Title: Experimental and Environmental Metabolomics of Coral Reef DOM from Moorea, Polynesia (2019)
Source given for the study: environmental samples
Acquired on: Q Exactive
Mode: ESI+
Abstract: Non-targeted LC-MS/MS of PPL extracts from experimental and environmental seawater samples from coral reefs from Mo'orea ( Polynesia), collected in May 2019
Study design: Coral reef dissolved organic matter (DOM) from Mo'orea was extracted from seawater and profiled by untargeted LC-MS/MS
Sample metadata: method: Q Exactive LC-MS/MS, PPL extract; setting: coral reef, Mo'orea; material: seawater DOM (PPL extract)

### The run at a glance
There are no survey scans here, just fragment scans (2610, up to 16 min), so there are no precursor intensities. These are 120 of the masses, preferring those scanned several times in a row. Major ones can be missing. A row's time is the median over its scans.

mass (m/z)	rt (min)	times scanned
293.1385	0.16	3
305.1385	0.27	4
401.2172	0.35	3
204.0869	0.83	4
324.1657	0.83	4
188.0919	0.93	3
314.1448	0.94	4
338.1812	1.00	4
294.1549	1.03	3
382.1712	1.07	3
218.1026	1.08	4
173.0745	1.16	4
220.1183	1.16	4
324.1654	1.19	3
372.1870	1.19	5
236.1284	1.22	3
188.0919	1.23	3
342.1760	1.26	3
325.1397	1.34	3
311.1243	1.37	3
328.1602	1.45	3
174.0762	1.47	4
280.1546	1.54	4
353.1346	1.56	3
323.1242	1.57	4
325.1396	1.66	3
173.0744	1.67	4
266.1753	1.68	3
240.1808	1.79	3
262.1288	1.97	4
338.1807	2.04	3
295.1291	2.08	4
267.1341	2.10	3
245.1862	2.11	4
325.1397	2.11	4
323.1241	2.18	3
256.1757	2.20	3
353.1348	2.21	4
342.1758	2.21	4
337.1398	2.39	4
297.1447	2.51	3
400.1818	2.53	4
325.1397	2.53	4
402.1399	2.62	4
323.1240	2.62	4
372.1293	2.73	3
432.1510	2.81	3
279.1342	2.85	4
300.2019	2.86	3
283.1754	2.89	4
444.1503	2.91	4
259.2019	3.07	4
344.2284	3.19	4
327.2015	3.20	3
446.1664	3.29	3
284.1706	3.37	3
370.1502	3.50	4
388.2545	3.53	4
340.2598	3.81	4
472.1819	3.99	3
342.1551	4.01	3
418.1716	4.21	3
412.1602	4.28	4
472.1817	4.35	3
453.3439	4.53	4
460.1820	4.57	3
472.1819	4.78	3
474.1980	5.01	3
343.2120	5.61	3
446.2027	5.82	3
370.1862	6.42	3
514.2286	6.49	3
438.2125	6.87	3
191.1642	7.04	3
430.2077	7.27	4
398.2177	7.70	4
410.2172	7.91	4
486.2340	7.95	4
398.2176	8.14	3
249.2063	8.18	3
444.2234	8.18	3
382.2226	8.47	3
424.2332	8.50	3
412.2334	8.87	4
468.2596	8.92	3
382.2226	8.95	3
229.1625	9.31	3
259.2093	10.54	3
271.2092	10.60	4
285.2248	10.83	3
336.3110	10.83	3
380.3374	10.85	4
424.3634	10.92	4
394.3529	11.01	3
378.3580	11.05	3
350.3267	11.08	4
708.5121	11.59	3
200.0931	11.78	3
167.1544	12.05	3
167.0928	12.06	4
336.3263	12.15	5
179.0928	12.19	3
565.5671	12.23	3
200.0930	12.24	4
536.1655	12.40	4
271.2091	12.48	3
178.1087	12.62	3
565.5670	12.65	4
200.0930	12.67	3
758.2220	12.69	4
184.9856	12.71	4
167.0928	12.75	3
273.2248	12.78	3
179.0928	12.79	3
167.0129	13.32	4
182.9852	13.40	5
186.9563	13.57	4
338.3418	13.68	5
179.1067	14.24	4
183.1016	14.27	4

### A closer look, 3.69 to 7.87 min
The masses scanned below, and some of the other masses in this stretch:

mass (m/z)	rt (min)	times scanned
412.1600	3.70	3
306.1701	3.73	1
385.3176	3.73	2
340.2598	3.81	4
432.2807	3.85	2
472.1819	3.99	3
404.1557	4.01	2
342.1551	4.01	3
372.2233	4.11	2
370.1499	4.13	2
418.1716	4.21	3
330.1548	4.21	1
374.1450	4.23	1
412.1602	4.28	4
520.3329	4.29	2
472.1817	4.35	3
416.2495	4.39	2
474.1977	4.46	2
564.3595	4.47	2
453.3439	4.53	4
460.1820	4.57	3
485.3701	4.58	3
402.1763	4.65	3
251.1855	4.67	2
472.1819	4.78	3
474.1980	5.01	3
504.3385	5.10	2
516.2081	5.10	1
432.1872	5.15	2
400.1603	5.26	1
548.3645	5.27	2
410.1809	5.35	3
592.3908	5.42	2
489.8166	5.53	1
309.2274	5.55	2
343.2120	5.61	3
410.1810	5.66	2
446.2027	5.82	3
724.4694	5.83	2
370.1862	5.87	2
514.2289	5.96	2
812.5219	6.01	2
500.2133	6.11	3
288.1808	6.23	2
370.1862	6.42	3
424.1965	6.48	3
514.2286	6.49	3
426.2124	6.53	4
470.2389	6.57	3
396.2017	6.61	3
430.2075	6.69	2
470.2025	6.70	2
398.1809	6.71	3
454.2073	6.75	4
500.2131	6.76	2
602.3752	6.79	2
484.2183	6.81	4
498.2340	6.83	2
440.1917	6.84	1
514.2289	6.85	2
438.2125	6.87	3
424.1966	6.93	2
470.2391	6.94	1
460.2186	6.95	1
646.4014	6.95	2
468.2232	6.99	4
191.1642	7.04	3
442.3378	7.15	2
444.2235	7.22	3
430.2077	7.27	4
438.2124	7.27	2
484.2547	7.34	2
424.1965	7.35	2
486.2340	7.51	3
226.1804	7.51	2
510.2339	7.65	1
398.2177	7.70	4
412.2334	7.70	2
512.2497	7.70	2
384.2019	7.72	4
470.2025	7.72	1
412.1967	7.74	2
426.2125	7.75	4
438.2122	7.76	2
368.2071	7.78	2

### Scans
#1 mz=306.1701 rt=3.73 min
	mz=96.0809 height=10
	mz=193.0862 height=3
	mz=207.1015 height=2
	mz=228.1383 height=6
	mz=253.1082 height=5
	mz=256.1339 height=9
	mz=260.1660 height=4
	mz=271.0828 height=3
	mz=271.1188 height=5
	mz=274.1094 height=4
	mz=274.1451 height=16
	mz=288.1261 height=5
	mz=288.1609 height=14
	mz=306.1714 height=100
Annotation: C17H24NO4+; most likely C17H23NO4 as [M+H]+. No structure assigned. (p = 0.88).
Assigned peaks: 96.0809 C6H10N+ | 193.0862 C11H13O3+ | 207.1015 C12H15O3+ (loss of C5H9NO) | 228.1383 C15H18NO+ (loss of C2H6O3) | 256.1339 C16H18NO2+ | 274.1451 C16H20NO3+ (loss of CH4O) | 306.1714 precursor

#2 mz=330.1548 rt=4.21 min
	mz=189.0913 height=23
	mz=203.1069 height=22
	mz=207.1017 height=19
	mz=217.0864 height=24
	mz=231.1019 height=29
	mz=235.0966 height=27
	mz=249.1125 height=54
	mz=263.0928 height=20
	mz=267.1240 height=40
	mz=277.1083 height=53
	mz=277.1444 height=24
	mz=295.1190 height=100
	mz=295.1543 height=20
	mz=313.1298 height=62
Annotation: C15H24NO7+; most likely C15H20O7 as [M+NH4]+. No structure assigned. (p = 0.99).
Assigned peaks: 189.0913 C12H13O2+ | 203.1069 C13H15O2+ | 207.1017 C12H15O3+ | 217.0864 C13H13O3+ | 231.1019 C14H15O3+ | 235.0966 C13H15O4+ | 249.1125 C14H17O4+ | 267.1240 C14H19O5+ (loss of CH5NO2) | 277.1083 C15H17O5+ (loss of 2 H2O + NH3)

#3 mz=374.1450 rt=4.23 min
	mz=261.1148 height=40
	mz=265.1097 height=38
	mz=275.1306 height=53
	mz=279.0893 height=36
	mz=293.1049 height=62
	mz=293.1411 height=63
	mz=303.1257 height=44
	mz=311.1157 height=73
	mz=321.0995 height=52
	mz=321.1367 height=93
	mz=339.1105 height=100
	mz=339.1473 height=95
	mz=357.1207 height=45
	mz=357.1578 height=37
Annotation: Composition C16H24NO9+; not identified further. A better scan would help confirm this.

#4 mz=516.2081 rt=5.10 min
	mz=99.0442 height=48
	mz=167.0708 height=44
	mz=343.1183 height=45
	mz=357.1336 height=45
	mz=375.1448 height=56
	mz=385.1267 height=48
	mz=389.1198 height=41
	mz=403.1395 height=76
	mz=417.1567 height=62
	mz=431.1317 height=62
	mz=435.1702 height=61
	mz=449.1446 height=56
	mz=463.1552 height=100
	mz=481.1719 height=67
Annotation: Ion formula probably C23H34NO12+. (p = 0.89).
Assigned peaks: 99.0442 C5H7O2+ | 167.0708 C9H11O3+ | 357.1336 C20H21O6+ | 375.1448 C20H23O7+ | 403.1395 C21H23O8+ | 449.1446 C22H25O10+ | 481.1719 C23H29O11+ (loss of H2O + NH3)

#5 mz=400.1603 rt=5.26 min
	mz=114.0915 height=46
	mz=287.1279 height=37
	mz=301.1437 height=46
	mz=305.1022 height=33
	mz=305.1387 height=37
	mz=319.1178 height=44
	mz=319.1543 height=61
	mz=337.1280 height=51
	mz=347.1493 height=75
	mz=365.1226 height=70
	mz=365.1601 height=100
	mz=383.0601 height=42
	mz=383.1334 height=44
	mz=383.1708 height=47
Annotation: Composition C18H26NO9+; not identified further. (p = 0.97).
Assigned peaks: 287.1279 C17H19O4+ | 305.1022 C16H17O6+ | 305.1387 C17H21O5+ (loss of CH5NO4) | 319.1178 C17H19O6+ | 337.1280 C17H21O7+ (loss of CH5NO2) | 365.1226 C18H21O8+ (loss of H2O + NH3) | 383.1334 C18H23O9+ (loss of NH3)

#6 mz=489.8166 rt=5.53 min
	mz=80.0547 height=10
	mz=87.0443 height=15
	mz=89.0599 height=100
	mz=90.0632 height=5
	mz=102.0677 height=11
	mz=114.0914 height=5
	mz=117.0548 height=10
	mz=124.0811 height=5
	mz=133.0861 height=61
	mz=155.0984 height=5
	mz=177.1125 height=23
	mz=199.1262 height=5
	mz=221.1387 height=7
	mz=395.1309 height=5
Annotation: By mass alone: 133.0861 C6H13O3+, 117.0548 C5H9O3+, 89.0599 C4H9O2+, 87.0443 C4H7O2+. Often a marker: 133.0861 (polyethylene glycol unit), 89.0599 (polyethylene glycol unit); isomers are possible.

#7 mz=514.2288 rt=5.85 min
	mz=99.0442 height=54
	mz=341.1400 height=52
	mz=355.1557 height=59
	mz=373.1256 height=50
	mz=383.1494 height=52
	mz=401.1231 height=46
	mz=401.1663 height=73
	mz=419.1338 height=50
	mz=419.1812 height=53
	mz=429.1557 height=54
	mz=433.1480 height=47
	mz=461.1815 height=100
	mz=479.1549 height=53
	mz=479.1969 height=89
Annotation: Composition C24H36NO11+; not identified further.

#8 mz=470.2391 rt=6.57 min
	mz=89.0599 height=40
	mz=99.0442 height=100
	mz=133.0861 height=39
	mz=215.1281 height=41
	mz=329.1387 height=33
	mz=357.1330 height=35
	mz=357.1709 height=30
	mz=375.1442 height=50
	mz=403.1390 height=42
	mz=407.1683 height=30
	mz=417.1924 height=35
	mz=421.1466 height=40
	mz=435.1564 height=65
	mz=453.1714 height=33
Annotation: C23H36NO9+; most likely C23H32O9 as [M+NH4]+. No structure assigned.

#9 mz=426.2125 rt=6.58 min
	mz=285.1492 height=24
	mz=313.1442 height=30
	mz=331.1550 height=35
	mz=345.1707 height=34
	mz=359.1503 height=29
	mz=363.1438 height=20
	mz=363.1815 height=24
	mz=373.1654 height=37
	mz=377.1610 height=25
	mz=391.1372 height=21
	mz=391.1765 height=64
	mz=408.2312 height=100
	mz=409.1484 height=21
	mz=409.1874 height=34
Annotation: C21H32NO8+; most likely C21H28O8 as [M+NH4]+. No structure assigned. (p = 0.98).
Assigned peaks: 285.1492 C18H21O3+ | 313.1442 C19H21O4+ | 331.1550 C19H23O5+ | 345.1707 C20H25O5+ | 359.1503 C20H23O6+ | 363.1438 C19H23O7+ | 363.1815 C20H27O6+ (loss of CH5NO2) | 373.1654 C21H25O6+ (loss of 2 H2O + NH3) | 377.1610 C20H25O7+ | 391.1765 C21H27O7+ (loss of H2O + NH3) | 409.1874 C21H29O8+ (loss of NH3)

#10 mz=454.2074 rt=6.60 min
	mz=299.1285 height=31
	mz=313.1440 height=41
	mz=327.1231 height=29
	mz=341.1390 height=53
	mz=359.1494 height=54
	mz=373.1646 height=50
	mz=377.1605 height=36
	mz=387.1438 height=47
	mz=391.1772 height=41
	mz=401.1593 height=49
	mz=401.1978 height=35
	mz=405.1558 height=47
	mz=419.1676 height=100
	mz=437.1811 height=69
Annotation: C22H32NO9+; most likely C22H28O9 as [M+NH4]+. No structure assigned. (p = 0.97).
Assigned peaks: 313.1440 C19H21O4+ | 327.1231 C19H19O5+ | 341.1390 C20H21O5+ | 359.1494 C20H23O6+ | 373.1646 C21H25O6+ | 377.1605 C20H25O7+ (loss of C2H7NO2) | 387.1438 C21H23O7+ | 401.1593 C22H25O7+ (loss of 2 H2O + NH3) | 405.1558 C21H25O8+ | 437.1811 C22H29O9+ (loss of NH3)

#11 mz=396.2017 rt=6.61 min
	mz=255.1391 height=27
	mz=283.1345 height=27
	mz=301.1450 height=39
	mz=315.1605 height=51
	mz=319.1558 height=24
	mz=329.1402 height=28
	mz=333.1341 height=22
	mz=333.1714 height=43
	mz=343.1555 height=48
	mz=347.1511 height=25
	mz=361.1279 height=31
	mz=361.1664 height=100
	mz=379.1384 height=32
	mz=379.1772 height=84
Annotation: C20H30NO7+; most likely C20H26O7 as [M+NH4]+. No structure assigned.

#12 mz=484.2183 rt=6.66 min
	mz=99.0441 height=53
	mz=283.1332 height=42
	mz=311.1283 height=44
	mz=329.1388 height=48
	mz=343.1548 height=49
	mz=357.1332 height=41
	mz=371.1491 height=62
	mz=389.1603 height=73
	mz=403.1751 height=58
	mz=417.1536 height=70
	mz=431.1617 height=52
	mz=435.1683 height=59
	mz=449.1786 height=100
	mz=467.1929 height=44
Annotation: C23H34NO10+; most likely C23H30O10 as [M+NH4]+. No structure assigned. (p = 0.94).
Assigned peaks: 99.0441 C5H7O2+ | 343.1548 C20H23O5+ | 357.1332 C20H21O6+ | 371.1491 C21H23O6+ | 389.1603 C21H25O7+ | 403.1751 C22H27O7+ | 417.1536 C22H25O8+ | 467.1929 C23H31O10+ (loss of NH3)

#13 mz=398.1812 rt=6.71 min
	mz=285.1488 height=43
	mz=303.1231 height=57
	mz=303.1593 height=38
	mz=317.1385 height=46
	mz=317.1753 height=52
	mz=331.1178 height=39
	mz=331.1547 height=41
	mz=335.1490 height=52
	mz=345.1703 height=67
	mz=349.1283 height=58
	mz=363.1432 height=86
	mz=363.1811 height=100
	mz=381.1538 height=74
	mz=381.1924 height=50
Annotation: C19H28NO8+; most likely C19H24O8 as [M+NH4]+. No structure assigned. (p = 0.97).
Assigned peaks: 285.1488 C18H21O3+ | 303.1231 C17H19O5+ | 303.1593 C18H23O4+ (loss of CH5NO4) | 317.1385 C18H21O5+ | 331.1178 C18H19O6+ | 335.1490 C18H23O6+ (loss of CH5NO2) | 349.1283 C18H21O7+ | 363.1432 C19H23O7+ (loss of H2O + NH3) | 381.1538 C19H25O8+ (loss of NH3)

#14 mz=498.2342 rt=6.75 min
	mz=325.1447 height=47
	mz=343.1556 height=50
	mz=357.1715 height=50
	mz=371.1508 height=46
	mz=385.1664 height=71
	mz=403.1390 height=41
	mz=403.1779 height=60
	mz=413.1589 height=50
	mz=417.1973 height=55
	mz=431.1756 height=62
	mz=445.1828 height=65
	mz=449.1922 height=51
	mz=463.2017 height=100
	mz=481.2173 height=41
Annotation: C24H36NO10+; most likely C24H32O10 as [M+NH4]+. No structure assigned.

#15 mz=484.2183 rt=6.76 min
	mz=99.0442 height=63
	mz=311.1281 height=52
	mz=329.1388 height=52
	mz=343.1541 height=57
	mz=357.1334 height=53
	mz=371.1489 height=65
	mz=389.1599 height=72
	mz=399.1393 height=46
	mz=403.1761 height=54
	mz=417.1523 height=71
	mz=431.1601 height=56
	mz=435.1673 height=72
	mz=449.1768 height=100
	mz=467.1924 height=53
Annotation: C23H34NO10+; most likely C23H30O10 as [M+NH4]+. No structure assigned. (p = 0.93).
Assigned peaks: 99.0442 C5H7O2+ | 343.1541 C20H23O5+ | 357.1334 C20H21O6+ | 371.1489 C21H23O6+ | 389.1599 C21H25O7+ | 403.1761 C22H27O7+ | 467.1924 C23H31O10+ (loss of NH3)

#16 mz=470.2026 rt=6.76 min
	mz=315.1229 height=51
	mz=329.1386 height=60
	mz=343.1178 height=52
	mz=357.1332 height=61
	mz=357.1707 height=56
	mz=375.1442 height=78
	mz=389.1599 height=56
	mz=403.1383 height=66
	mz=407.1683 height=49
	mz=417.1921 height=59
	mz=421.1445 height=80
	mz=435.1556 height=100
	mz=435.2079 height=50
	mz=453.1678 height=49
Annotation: C22H32NO10+; most likely C22H28O10 as [M+NH4]+. No structure assigned. (p = 0.95).
Assigned peaks: 329.1386 C19H21O5+ | 343.1178 C19H19O6+ | 357.1332 C20H21O6+ | 357.1707 C21H25O5+ | 375.1442 C20H23O7+ | 389.1599 C21H25O7+ | 403.1383 C21H23O8+

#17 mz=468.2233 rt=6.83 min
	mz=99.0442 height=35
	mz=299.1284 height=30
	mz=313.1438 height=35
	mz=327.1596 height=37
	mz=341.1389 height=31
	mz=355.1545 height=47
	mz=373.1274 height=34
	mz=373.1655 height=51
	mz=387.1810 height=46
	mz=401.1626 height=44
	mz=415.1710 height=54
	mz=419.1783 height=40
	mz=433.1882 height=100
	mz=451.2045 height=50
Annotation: Composition C23H34NO9+; not identified further. (p = 0.99).
Assigned peaks: 99.0442 C5H7O2+ | 327.1596 C20H23O4+ | 341.1389 C20H21O5+ | 355.1545 C21H23O5+ | 373.1274 C20H21O7+ | 373.1655 C21H25O6+ | 387.1810 C22H27O6+

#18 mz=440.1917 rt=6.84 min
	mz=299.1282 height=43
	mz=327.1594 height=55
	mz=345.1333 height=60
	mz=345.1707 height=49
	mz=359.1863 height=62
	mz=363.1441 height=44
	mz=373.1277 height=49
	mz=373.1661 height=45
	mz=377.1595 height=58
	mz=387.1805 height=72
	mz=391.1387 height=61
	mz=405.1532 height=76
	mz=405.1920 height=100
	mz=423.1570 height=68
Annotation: C21H30NO9+; most likely C21H26O9 as [M+NH4]+. No structure assigned. (p = 0.95).
Assigned peaks: 299.1282 C18H19O4+ | 327.1594 C20H23O4+ | 345.1333 C19H21O6+ | 345.1707 C20H25O5+ (loss of CH5NO4) | 363.1441 C19H23O7+ (loss of C2H7NO2) | 373.1277 C20H21O7+ | 377.1595 C20H25O7+ (loss of CH5NO2) | 391.1387 C20H23O8+

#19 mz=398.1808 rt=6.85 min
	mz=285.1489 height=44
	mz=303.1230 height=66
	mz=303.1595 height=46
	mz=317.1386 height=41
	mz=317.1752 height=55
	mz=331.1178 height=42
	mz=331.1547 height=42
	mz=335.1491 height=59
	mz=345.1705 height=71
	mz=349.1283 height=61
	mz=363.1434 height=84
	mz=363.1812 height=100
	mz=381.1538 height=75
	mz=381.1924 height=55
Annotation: C19H28NO8+; most likely C19H24O8 as [M+NH4]+. No structure assigned. (p = 0.97).
Assigned peaks: 285.1489 C18H21O3+ | 303.1230 C17H19O5+ | 303.1595 C18H23O4+ (loss of CH5NO4) | 317.1386 C18H21O5+ | 331.1178 C18H19O6+ | 335.1491 C18H23O6+ (loss of CH5NO2) | 349.1283 C18H21O7+ | 363.1434 C19H23O7+ (loss of H2O + NH3) | 381.1538 C19H25O8+ (loss of NH3)

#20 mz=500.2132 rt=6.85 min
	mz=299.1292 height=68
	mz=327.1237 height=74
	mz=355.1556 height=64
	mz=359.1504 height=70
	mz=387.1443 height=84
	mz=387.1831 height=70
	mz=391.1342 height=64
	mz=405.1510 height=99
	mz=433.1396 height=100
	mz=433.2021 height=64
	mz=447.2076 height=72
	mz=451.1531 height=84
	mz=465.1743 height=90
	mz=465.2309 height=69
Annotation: Composition C23H34NO11+; not identified further. A better scan would help confirm this.

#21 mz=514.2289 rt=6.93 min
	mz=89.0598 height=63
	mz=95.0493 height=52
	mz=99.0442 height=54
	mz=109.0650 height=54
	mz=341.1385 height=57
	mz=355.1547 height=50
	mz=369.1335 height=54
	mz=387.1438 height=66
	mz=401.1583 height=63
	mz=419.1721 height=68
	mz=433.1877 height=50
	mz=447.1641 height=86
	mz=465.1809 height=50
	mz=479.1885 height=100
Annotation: C24H36NO11+; most likely C24H32O11 as [M+NH4]+. No structure assigned. (p = 0.95).
Assigned peaks: 89.0598 C4H9O2+ | 95.0493 C6H7O+ | 99.0442 C5H7O2+ | 109.0650 C7H9O+ | 355.1547 C21H23O5+ | 369.1335 C21H21O6+ | 387.1438 C21H23O7+ | 433.1877 C23H29O8+ | 447.1641 C23H27O9+

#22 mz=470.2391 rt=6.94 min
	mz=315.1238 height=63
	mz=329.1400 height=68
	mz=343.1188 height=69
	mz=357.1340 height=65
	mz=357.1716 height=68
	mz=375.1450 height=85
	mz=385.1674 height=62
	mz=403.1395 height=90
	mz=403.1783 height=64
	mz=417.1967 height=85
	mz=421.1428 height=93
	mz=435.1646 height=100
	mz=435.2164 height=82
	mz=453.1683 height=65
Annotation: C23H36NO9+; most likely C23H32O9 as [M+NH4]+. No structure assigned.

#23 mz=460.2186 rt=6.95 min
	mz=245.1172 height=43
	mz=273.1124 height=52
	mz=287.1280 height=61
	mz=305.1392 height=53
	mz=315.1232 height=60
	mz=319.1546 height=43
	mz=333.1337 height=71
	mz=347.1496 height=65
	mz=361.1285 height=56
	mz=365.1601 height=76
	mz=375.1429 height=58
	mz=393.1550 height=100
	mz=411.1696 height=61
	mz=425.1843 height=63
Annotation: C21H34NO10+; most likely C21H30O10 as [M+NH4]+. No structure assigned. (p = 0.88).
Assigned peaks: 245.1172 C15H17O3+ | 315.1232 C18H19O5+ | 319.1546 C18H23O5+ | 333.1337 C18H21O6+ | 347.1496 C19H23O6+ | 361.1285 C19H21O7+ | 365.1601 C19H25O7+ | 393.1550 C20H25O8+

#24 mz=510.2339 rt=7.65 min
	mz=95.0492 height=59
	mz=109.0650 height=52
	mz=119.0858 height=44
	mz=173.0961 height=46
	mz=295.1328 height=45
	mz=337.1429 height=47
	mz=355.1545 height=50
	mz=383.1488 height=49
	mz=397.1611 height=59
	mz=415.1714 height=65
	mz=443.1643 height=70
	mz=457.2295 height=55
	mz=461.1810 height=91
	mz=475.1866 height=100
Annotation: Ion formula probably C25H36NO10+. (p = 0.82).
Assigned peaks: 95.0492 C6H7O+ | 109.0650 C7H9O+ | 119.0858 C9H11+ | 173.0961 C12H13O+ | 383.1488 C22H23O6+ | 461.1810 C24H29O9+

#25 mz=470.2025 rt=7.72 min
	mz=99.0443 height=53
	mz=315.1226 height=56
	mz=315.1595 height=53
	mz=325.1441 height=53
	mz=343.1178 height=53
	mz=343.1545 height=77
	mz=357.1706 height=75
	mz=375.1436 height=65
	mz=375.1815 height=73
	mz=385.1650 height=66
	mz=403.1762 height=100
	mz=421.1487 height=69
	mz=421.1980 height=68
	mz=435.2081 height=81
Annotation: C22H32NO10+; most likely C22H28O10 as [M+NH4]+. No structure assigned. (p = 0.90).
Assigned peaks: 99.0443 C5H7O2+ | 315.1595 C19H23O4+ | 325.1441 C20H21O4+ | 343.1178 C19H19O6+ | 343.1545 C20H23O5+ | 357.1706 C21H25O5+ | 375.1436 C20H23O7+ | 375.1815 C21H27O6+ (loss of CH5NO4) | 421.1487 C21H25O9+

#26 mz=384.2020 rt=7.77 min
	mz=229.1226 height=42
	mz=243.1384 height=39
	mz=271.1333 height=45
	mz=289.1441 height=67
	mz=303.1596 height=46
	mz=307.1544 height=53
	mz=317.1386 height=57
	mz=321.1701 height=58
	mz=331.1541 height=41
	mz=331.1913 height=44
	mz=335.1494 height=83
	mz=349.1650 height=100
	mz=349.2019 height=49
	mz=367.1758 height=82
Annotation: C19H30NO7+; most likely C19H26O7 as [M+NH4]+. No structure assigned. (p = 0.98).
Assigned peaks: 243.1384 C16H19O2+ | 271.1333 C17H19O3+ | 289.1441 C17H21O4+ | 303.1596 C18H23O4+ | 307.1544 C17H23O5+ (loss of C2H7NO2) | 317.1386 C18H21O5+ | 321.1701 C18H25O5+ (loss of CH5NO2) | 331.1541 C19H23O5+ (loss of 2 H2O + NH3) | 335.1494 C18H23O6+ | 349.1650 C19H25O6+ (loss of H2O + NH3) | 367.1758 C19H27O7+ (loss of NH3)

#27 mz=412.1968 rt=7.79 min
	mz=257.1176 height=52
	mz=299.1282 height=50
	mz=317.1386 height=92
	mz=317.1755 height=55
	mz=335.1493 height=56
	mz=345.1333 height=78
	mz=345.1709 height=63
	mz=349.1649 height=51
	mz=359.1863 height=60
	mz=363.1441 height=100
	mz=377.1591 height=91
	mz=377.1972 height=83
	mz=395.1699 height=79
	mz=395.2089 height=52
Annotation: C20H30NO8+; most likely C20H26O8 as [M+NH4]+. No structure assigned. (p = 0.96).
Assigned peaks: 299.1282 C18H19O4+ | 317.1386 C18H21O5+ | 317.1755 C19H25O4+ (loss of CH5NO4) | 335.1493 C18H23O6+ (loss of C2H7NO2) | 345.1333 C19H21O6+ | 349.1649 C19H25O6+ (loss of CH5NO2) | 363.1441 C19H23O7+ | 377.1591 C20H25O7+ (loss of H2O + NH3) | 395.1699 C20H27O8+ (loss of NH3)

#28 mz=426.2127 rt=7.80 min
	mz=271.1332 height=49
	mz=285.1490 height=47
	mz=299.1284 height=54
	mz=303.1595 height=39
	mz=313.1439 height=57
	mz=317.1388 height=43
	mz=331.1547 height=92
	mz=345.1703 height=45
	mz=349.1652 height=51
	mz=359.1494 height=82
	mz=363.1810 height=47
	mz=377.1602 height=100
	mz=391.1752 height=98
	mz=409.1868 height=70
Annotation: C21H32NO8+; most likely C21H28O8 as [M+NH4]+. No structure assigned. (p = 0.96).
Assigned peaks: 285.1490 C18H21O3+ | 299.1284 C18H19O4+ | 303.1595 C18H23O4+ | 313.1439 C19H21O4+ | 317.1388 C18H21O5+ | 331.1547 C19H23O5+ | 345.1703 C20H25O5+ | 349.1652 C19H25O6+ (loss of C2H7NO2) | 359.1494 C20H23O6+ | 363.1810 C20H27O6+ (loss of CH5NO2) | 377.1602 C20H25O7+ | 391.1752 C21H27O7+ (loss of H2O + NH3) | 409.1868 C21H29O8+ (loss of NH3)

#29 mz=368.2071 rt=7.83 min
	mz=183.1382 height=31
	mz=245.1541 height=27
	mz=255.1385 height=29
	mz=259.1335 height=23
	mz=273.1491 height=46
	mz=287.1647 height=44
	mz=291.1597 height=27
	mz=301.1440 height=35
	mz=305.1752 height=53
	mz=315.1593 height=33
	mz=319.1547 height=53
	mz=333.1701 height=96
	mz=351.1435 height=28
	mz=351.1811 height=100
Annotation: C19H30NO6+; most likely C19H26O6 as [M+NH4]+. No structure assigned. (p = 1.00).
Assigned peaks: 183.1382 C11H19O2+ | 245.1541 C16H21O2+ | 255.1385 C17H19O2+ | 259.1335 C16H19O3+ | 273.1491 C17H21O3+ | 287.1647 C18H23O3+ | 291.1597 C17H23O4+ (loss of C2H7NO2) | 301.1440 C18H21O4+ | 305.1752 C18H25O4+ (loss of CH5NO2) | 315.1593 C19H23O4+ (loss of 2 H2O + NH3) | 319.1547 C18H23O5+ | 333.1701 C19H25O5+ (loss of H2O + NH3) | 351.1811 C19H27O6+ (loss of NH3)

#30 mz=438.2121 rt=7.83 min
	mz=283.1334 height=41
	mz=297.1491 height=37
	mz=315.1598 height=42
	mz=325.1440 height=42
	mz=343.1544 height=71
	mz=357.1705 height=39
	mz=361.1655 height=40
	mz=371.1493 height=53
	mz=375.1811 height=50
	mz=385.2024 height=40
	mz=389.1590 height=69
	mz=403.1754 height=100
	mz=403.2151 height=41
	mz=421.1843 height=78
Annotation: C22H32NO8+; most likely C22H28O8 as [M+NH4]+. No structure assigned. (p = 0.97).
Assigned peaks: 297.1491 C19H21O3+ | 315.1598 C19H23O4+ | 325.1440 C20H21O4+ | 343.1544 C20H23O5+ | 357.1705 C21H25O5+ | 361.1655 C20H25O6+ (loss of C2H7NO2) | 371.1493 C21H23O6+ | 375.1811 C21H27O6+ (loss of CH5NO2) | 389.1590 C21H25O7+ | 403.1754 C22H27O7+ (loss of H2O + NH3)

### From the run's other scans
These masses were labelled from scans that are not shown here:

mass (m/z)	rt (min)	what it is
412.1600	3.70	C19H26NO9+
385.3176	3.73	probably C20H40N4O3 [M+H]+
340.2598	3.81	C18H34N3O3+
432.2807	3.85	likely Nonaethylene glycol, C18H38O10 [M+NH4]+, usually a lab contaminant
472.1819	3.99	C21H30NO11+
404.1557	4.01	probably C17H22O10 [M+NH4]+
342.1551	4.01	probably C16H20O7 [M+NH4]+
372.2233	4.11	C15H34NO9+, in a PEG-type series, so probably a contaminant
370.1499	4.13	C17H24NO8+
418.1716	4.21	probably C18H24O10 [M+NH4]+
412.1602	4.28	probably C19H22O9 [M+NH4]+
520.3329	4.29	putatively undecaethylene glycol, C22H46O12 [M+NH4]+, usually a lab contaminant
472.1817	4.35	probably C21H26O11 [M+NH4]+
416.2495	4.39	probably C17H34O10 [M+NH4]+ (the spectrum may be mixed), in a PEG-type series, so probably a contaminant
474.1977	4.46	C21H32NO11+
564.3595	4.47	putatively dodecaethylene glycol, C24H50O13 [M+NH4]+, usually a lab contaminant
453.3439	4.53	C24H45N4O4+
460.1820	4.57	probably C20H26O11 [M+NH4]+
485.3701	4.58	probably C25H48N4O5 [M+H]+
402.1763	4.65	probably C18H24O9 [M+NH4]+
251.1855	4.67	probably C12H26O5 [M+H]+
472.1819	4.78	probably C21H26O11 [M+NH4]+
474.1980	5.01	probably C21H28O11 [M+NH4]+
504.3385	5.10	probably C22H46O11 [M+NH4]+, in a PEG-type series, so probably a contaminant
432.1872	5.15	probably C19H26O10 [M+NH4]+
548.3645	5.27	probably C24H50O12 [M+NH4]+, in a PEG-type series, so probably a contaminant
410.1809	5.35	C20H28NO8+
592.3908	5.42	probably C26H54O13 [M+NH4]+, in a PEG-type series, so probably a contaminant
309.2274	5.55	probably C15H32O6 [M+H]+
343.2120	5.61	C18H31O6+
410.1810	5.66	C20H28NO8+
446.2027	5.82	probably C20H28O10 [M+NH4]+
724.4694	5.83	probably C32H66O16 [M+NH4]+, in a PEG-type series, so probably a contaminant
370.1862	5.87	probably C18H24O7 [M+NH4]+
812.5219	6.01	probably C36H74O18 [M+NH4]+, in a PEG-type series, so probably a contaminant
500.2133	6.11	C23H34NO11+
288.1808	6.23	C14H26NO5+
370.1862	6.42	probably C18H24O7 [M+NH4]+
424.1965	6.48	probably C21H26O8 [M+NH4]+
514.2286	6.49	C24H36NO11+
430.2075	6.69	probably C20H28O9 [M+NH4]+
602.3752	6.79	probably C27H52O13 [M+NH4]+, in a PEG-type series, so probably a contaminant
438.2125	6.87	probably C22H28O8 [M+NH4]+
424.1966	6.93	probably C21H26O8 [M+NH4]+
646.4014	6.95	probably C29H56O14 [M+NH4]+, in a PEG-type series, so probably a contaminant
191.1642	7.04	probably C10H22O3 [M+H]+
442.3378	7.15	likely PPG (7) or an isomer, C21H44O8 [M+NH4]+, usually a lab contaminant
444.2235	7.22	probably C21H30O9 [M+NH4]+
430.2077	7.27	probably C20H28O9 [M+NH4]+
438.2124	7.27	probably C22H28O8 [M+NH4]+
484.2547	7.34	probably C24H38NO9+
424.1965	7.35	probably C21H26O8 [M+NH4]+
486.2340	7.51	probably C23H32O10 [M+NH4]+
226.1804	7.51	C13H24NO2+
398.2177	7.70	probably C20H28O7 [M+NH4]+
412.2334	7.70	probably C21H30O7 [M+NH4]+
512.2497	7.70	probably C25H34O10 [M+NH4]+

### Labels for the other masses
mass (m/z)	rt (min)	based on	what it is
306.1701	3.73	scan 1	probably C17H23NO4 [M+H]+
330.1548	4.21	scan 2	probably C15H20O7 [M+NH4]+
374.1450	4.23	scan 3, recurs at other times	probably C16H24NO9+ (perhaps background, or a peak's tail)
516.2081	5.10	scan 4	tentatively C23H34NO12+
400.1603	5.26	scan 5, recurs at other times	C18H26NO9+ (perhaps background, or a peak's tail)
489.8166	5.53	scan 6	unknown
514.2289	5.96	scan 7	probably C24H36NO11+
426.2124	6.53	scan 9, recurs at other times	probably C21H28O8 [M+NH4]+ (perhaps background, or a peak's tail)
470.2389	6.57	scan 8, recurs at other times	probably C23H32O9 [M+NH4]+ (perhaps background, or a peak's tail)
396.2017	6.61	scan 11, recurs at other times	probably C20H26O7 [M+NH4]+ (perhaps background, or a peak's tail)
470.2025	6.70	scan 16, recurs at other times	probably C22H28O10 [M+NH4]+ (perhaps background, or a peak's tail)
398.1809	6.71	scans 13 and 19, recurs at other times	probably C19H24O8 [M+NH4]+ (perhaps background, or a peak's tail)
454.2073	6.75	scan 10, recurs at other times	probably C22H28O9 [M+NH4]+ (perhaps background, or a peak's tail)
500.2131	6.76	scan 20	probably C23H34NO11+
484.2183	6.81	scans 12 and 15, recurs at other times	probably C23H30O10 [M+NH4]+ (perhaps background, or a peak's tail)
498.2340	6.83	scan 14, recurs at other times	probably C24H32O10 [M+NH4]+ (perhaps background, or a peak's tail)
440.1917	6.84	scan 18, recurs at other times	probably C21H26O9 [M+NH4]+ (perhaps background, or a peak's tail)
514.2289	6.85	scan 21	probably C24H32O11 [M+NH4]+
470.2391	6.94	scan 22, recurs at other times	probably C23H32O9 [M+NH4]+ (perhaps background, or a peak's tail)
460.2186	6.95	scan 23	probably C21H30O10 [M+NH4]+
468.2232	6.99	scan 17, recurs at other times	C23H34NO9+ (perhaps background, or a peak's tail)
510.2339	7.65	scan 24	tentatively C25H36NO10+
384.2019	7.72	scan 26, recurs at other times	probably C19H26O7 [M+NH4]+ (perhaps background, or a peak's tail)
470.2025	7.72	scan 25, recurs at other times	probably C22H28O10 [M+NH4]+ (perhaps background, or a peak's tail)
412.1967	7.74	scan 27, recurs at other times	probably C20H26O8 [M+NH4]+ (perhaps background, or a peak's tail)
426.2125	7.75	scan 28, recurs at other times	probably C21H28O8 [M+NH4]+ (perhaps background, or a peak's tail)
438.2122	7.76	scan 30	probably C22H28O8 [M+NH4]+
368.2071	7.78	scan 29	probably C19H26O6 [M+NH4]+